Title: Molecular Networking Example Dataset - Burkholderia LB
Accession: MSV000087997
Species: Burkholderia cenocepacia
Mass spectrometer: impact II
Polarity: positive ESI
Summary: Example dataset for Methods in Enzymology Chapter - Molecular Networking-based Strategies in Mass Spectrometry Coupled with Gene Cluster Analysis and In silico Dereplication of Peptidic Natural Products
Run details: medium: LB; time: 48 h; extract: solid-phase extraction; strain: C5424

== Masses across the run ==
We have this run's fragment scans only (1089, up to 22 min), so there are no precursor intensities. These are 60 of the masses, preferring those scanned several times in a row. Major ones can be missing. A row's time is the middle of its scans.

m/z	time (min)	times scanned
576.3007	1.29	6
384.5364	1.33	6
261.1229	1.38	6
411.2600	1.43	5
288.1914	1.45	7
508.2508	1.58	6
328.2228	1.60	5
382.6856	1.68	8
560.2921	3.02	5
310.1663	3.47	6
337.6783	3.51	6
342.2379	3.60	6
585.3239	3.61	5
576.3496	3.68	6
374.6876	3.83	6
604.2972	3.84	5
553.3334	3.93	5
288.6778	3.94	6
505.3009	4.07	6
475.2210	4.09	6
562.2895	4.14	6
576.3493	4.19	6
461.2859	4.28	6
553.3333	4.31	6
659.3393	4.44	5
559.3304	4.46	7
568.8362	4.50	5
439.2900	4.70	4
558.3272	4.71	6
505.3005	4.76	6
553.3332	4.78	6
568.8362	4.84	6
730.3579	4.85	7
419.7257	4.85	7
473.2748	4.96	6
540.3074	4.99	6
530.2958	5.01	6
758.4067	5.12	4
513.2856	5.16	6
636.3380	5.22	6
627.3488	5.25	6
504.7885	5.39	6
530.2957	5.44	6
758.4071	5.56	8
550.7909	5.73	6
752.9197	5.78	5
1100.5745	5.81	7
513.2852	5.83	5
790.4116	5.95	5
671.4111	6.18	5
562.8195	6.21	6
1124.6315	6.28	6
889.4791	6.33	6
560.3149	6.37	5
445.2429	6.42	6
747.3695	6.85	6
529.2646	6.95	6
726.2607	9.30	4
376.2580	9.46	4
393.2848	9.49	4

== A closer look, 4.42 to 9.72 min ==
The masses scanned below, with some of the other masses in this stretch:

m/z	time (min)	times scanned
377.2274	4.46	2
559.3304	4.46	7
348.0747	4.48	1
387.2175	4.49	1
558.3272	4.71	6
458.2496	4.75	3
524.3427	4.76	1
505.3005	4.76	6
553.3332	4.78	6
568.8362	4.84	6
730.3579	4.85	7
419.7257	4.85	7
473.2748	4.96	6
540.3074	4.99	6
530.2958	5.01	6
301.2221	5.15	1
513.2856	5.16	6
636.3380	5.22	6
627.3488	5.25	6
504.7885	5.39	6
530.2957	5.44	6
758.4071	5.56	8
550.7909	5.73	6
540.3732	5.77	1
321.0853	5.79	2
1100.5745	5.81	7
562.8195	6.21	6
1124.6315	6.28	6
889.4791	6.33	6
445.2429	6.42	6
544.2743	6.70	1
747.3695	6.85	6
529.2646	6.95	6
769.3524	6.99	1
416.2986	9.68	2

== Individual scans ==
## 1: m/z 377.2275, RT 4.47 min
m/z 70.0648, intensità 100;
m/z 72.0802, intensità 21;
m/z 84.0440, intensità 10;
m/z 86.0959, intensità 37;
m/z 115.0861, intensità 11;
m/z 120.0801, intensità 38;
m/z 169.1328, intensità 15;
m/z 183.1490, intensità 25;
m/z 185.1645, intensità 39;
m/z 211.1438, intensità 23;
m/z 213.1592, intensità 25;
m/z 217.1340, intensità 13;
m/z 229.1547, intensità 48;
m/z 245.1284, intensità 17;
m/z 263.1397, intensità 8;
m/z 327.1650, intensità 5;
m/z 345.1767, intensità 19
Small ions: 115.0861 C5H11N2O+, 86.0959 C5H12N+, 72.0802 C4H10N+, 70.0648 C4H8N+. Commonly read as 86.0959 (leucine or isoleucine immonium), 70.0648 (proline immonium), though other structures fit. Candidate ion formulas, none certain: C17H33N2O7+ 0.18.

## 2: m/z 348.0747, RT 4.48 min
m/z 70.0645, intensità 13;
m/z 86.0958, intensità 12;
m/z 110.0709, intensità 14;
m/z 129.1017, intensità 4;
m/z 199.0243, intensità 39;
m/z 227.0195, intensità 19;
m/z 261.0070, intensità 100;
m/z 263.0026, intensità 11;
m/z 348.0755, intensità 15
Small ions: 86.0958 C5H12N+, 70.0645 C4H8N+. Candidate ion formulas, none certain: C13H18NO8S+ 0.28.

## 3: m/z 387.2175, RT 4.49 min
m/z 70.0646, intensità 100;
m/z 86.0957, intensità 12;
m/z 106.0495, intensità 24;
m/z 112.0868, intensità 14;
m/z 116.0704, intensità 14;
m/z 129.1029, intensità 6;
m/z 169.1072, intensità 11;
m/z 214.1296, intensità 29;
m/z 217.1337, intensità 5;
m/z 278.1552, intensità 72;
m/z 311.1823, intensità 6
Small ions: 116.0704 C5H10NO2+, 106.0495 C3H8NO3+, 86.0957 C5H12N+, 70.0646 C4H8N+. Commonly read as 70.0646 (proline immonium), though other structures fit.

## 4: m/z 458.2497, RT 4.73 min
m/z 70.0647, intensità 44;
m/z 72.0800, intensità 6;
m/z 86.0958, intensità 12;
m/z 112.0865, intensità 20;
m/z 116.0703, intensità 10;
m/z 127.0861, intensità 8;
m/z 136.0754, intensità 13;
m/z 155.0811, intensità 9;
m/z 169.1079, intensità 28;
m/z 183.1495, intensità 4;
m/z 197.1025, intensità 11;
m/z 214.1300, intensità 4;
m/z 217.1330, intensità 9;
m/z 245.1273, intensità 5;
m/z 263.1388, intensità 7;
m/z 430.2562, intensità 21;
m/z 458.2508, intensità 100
Ion C22H32N7O4+, likely [M+H]+ of C22H31N7O4; structure open. (p = 0.90). Likely class: Carboxylic acids and derivatives.
Fragment ions: 70.0647 = C4H8N+; 72.0800 = C4H10N+; 86.0958 = C5H12N+; 112.0865 = C5H10N3+; 116.0703 = C5H10NO2+; 127.0861 = C6H11N2O+; 136.0754 = C8H10NO+; 155.0811 = C7H11N2O2+; 169.1079 = C7H13N4O+; 183.1495 = C10H19N2O+; 197.1025 = C8H13N4O2+; 214.1300 = C8H16N5O2+; 217.1330 = C13H17N2O+; 245.1273 = C14H17N2O2+; 263.1388 = C14H19N2O3+ loss of C8H13N5O; 430.2562 = C21H32N7O3+ loss of CO; 458.2508 = C22H32N7O4+ (precursor)
Possible structures for C22H31N7O4 [M+H]+ (probability): N=C(N)NCCCC1NC(=O)C(Cc2ccccc2)NC(=O)C2CCCN2C(=O)CNC1=O (in silico) (0.07); N=C(N)NCCCC1NC(=O)CNC(=O)C2CCCN2C(=O)C(Cc2ccccc2)NC1=O (in silico) (0.06); other (0.87)

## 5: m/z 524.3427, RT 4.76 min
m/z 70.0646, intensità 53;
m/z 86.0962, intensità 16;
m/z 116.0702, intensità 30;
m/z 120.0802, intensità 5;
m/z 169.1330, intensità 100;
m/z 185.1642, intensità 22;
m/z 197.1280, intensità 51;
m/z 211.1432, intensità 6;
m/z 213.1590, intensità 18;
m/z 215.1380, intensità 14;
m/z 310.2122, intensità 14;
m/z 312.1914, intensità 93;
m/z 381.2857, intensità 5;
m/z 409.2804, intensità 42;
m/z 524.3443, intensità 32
Ion C26H46N5O6+, likely [M+H]+ of C26H45N5O6; structure open. (p = 0.95). Likely class: Polypeptides.
Fragment ions: 70.0646 = C4H8N+; 86.0962 = C5H12N+; 116.0702 = C5H10NO2+; 120.0802 = C8H10N+; 169.1330 = C9H17N2O+; 185.1642 = C10H21N2O+; 197.1280 = C10H17N2O2+; 211.1432 = C11H19N2O2+; 213.1590 = C11H21N2O2+; 215.1380 = C10H19N2O3+; 310.2122 = C16H28N3O3+; 312.1914 = C15H26N3O4+; 409.2804 = C21H37N4O4+ loss of C5H9NO2; 524.3443 = C26H46N5O6+ (precursor)
Possible structures for C26H45N5O6 [M+H]+ (probability): CC(C)CC(NC(=O)C(N)C(C)C)C(=O)N1CCCC1C(=O)NC(C(=O)N1CCCC1C(=O)O)C(C)C (0.45); CCC(C)C(NC(=O)C(N)C(C)C)C(=O)N1CCCC1C(=O)NC(C(=O)N1CCCC1C(=O)O)C(C)C (in silico) (0.05); other (0.50)

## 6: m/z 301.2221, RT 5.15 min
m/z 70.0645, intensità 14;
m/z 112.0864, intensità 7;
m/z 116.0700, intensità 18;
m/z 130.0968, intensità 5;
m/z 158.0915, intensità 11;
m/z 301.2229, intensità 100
Ion C14H29N4O3+, likely [M+H]+ of C14H28N4O3; structure open. (p = 0.98). Likely class: Carboxylic acids and derivatives.
Fragment ions: 70.0645 = C4H8N+; 112.0864 = C5H10N3+ loss of C9H19NO3; 116.0700 = C5H10NO2+ loss of C9H19N3O; 130.0968 = C5H12N3O+ loss of C9H17NO2; 158.0915 = C6H12N3O2+ loss of C8H17NO; 301.2229 = C14H29N4O3+ (precursor)

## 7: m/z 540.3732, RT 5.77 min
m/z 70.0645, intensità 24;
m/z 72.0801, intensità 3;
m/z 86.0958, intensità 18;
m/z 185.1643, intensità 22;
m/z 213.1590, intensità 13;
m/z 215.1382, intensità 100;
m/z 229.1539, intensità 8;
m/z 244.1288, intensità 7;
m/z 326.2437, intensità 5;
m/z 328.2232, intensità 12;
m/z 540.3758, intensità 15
Ion C27H50N5O6+, likely [M+H]+ of C27H49N5O6; structure open. (p = 0.99). Likely class: Polypeptides.
Fragment ions: 70.0645 = C4H8N+; 86.0958 = C5H12N+; 185.1643 = C10H21N2O+; 213.1590 = C11H21N2O2+; 215.1382 = C10H19N2O3+; 229.1539 = C11H21N2O3+; 244.1288 = C10H18N3O4+; 326.2437 = C17H32N3O3+; 328.2232 = C16H30N3O4+; 540.3758 = C27H50N5O6+ (precursor)

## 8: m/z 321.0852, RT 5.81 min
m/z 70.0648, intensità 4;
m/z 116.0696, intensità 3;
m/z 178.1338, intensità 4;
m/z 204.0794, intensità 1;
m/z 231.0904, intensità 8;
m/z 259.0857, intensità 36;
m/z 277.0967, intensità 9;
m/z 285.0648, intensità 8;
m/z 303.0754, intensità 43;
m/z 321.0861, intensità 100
Ion C18H13N2O4+, likely [M+H]+ of C18H12N2O4; structure open. (p = 0.94).
Fragment ions: 231.0904 = C16H11N2+ loss of C2H2O4; 259.0857 = C17H11N2O+ loss of CH2O3; 277.0967 = C17H13N2O2+ loss of CO2; 303.0754 = C18H11N2O3+ loss of H2O; 321.0861 = C18H13N2O4+ (precursor)

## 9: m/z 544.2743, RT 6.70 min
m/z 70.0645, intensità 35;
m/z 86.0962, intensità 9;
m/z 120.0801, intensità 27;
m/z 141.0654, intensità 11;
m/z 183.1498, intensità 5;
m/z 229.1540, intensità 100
The ion is C27H38N5O7+. (p = 0.98). Likely class: Polypeptides.
Fragment ions: 70.0645 = C4H8N+; 86.0962 = C5H12N+; 120.0801 = C8H10N+; 141.0654 = C6H9N2O2+; 183.1498 = C10H19N2O+; 229.1540 = C11H21N2O3+

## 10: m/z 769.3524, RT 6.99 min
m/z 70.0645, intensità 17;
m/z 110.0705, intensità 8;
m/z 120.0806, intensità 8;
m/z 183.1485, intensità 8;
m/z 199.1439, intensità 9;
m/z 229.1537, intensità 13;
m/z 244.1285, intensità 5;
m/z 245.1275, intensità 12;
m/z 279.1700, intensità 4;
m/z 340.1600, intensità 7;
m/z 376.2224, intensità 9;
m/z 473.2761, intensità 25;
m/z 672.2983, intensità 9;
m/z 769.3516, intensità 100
Ion C39H50N6NaO9+, likely [M+Na]+ of C39H50N6O9; structure open. (p = 0.92). Likely class: Polypeptides. This ion alone may not settle the call.
Fragment ions: 70.0645 = C4H8N+; 110.0705 = C5H8N3+; 120.0806 = C8H10N+; 183.1485 = C10H19N2O+; 769.3516 = C39H50N6NaO9+ (precursor)

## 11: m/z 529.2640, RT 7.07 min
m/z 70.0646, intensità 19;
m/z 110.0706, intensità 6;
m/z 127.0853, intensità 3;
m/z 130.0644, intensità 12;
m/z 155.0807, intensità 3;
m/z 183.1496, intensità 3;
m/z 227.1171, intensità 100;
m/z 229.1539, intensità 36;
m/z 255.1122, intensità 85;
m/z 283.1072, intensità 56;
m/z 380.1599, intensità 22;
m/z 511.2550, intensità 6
The ion is C27H37N4O7+. This ion alone may not settle the call. (p = 0.94).
Fragment ions: 70.0646 = C4H8N+; 110.0706 = C5H8N3+; 130.0644 = C9H8N+; 227.1171 = C14H15N2O+; 229.1539 = C11H21N2O3+; 255.1122 = C15H15N2O2+; 283.1072 = C16H15N2O3+; 511.2550 = C27H35N4O6+ loss of H2O

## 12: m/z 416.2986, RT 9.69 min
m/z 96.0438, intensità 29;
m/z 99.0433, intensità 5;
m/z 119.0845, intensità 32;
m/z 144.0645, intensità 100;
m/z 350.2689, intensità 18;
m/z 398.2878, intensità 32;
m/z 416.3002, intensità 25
Best ion formula, uncertain: C22H42NO6+. (p = 0.70).
Fragment ions: 96.0438 = C5H6NO+; 99.0433 = C5H7O2+; 119.0845 = C9H11+; 144.0645 = C6H10NO3+; 350.2689 = C21H36NO3+; 398.2878 = C22H40NO5+ loss of H2O; 416.3002 = C22H42NO6+ (precursor)

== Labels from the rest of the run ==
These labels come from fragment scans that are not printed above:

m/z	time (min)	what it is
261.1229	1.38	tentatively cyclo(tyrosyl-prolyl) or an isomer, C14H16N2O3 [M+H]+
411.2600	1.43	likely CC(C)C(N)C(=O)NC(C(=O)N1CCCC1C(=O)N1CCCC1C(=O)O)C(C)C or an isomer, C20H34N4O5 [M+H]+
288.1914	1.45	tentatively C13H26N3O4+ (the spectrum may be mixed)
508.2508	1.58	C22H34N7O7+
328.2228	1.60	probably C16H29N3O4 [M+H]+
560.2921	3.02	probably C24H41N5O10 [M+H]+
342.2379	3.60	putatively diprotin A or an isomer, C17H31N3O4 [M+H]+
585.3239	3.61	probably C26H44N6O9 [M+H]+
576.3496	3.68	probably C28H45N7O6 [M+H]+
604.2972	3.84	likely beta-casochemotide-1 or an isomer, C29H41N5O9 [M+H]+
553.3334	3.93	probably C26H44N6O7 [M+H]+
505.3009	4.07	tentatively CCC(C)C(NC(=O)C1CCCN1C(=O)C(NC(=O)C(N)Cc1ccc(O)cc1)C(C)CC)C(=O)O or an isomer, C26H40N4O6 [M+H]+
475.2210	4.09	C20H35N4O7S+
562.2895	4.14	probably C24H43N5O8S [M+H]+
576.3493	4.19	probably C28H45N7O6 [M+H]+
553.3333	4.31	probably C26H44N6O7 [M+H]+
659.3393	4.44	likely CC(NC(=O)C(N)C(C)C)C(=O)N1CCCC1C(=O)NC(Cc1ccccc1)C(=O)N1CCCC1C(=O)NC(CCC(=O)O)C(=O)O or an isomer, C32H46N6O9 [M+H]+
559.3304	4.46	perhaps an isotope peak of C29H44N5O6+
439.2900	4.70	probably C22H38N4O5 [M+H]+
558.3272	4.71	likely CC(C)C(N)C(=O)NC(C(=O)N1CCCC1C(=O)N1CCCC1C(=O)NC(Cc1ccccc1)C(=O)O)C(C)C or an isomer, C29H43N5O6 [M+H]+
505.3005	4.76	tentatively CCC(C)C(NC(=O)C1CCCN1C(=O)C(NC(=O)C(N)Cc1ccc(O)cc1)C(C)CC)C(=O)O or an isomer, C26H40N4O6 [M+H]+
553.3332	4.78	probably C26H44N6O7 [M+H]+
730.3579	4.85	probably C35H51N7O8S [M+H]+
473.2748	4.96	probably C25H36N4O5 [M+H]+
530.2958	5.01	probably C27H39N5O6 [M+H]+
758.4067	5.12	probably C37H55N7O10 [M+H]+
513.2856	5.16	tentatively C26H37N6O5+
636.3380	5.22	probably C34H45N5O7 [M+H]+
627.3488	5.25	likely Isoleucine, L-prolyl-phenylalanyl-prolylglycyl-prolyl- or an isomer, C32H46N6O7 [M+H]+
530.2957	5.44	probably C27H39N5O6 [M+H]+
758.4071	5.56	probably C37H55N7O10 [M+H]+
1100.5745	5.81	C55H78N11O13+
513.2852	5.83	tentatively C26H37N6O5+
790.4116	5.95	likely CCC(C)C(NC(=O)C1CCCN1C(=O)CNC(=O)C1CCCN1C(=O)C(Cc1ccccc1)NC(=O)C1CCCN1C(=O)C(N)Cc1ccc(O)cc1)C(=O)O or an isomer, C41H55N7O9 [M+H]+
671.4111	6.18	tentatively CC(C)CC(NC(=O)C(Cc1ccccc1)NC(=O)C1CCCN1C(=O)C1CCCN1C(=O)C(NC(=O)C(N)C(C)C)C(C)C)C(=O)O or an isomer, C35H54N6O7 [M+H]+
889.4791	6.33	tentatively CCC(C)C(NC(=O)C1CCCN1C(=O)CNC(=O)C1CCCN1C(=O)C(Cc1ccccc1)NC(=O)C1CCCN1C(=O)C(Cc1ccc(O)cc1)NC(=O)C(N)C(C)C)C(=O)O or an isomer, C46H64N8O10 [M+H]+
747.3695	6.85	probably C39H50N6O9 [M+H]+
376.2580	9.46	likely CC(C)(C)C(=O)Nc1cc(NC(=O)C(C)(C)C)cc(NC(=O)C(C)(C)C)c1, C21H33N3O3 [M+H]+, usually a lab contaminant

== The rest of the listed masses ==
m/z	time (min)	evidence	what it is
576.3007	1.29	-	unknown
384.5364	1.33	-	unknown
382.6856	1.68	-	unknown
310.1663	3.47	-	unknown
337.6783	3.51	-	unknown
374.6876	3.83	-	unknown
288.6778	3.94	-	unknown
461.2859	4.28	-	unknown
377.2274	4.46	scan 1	unknown
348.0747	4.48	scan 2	unknown
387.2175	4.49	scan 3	unknown
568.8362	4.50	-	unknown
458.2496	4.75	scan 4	probably C22H31N7O4 [M+H]+
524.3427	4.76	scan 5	probably C26H45N5O6 [M+H]+
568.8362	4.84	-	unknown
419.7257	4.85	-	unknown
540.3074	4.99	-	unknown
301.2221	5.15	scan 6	probably C14H28N4O3 [M+H]+
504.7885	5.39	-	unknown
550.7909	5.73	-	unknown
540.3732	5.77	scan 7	probably C27H49N5O6 [M+H]+
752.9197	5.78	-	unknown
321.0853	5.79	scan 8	probably C18H12N2O4 [M+H]+
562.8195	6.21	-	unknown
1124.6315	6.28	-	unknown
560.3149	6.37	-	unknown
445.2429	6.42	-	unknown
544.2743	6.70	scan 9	C27H38N5O7+
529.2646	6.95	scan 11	probably C27H37N4O7+
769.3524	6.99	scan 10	probably C39H50N6O9 [M+Na]+
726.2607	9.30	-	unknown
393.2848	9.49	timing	probably [M+NH4]+ of the molecule that gives 376.2580 (C21H33N3O3), usually a lab contaminant
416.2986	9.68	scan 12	tentatively C22H42NO6+

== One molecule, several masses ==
- At 9.46 min, 2 masses probably come from one molecule, likely CC(C)(C)C(=O)Nc1cc(NC(=O)C(C)(C)C)cc(NC(=O)C(C)(C)C)c1 (C21H33N3O3), usually a lab contaminant: 376.2580 [M+H]+ and 393.2848 [M+NH4]+.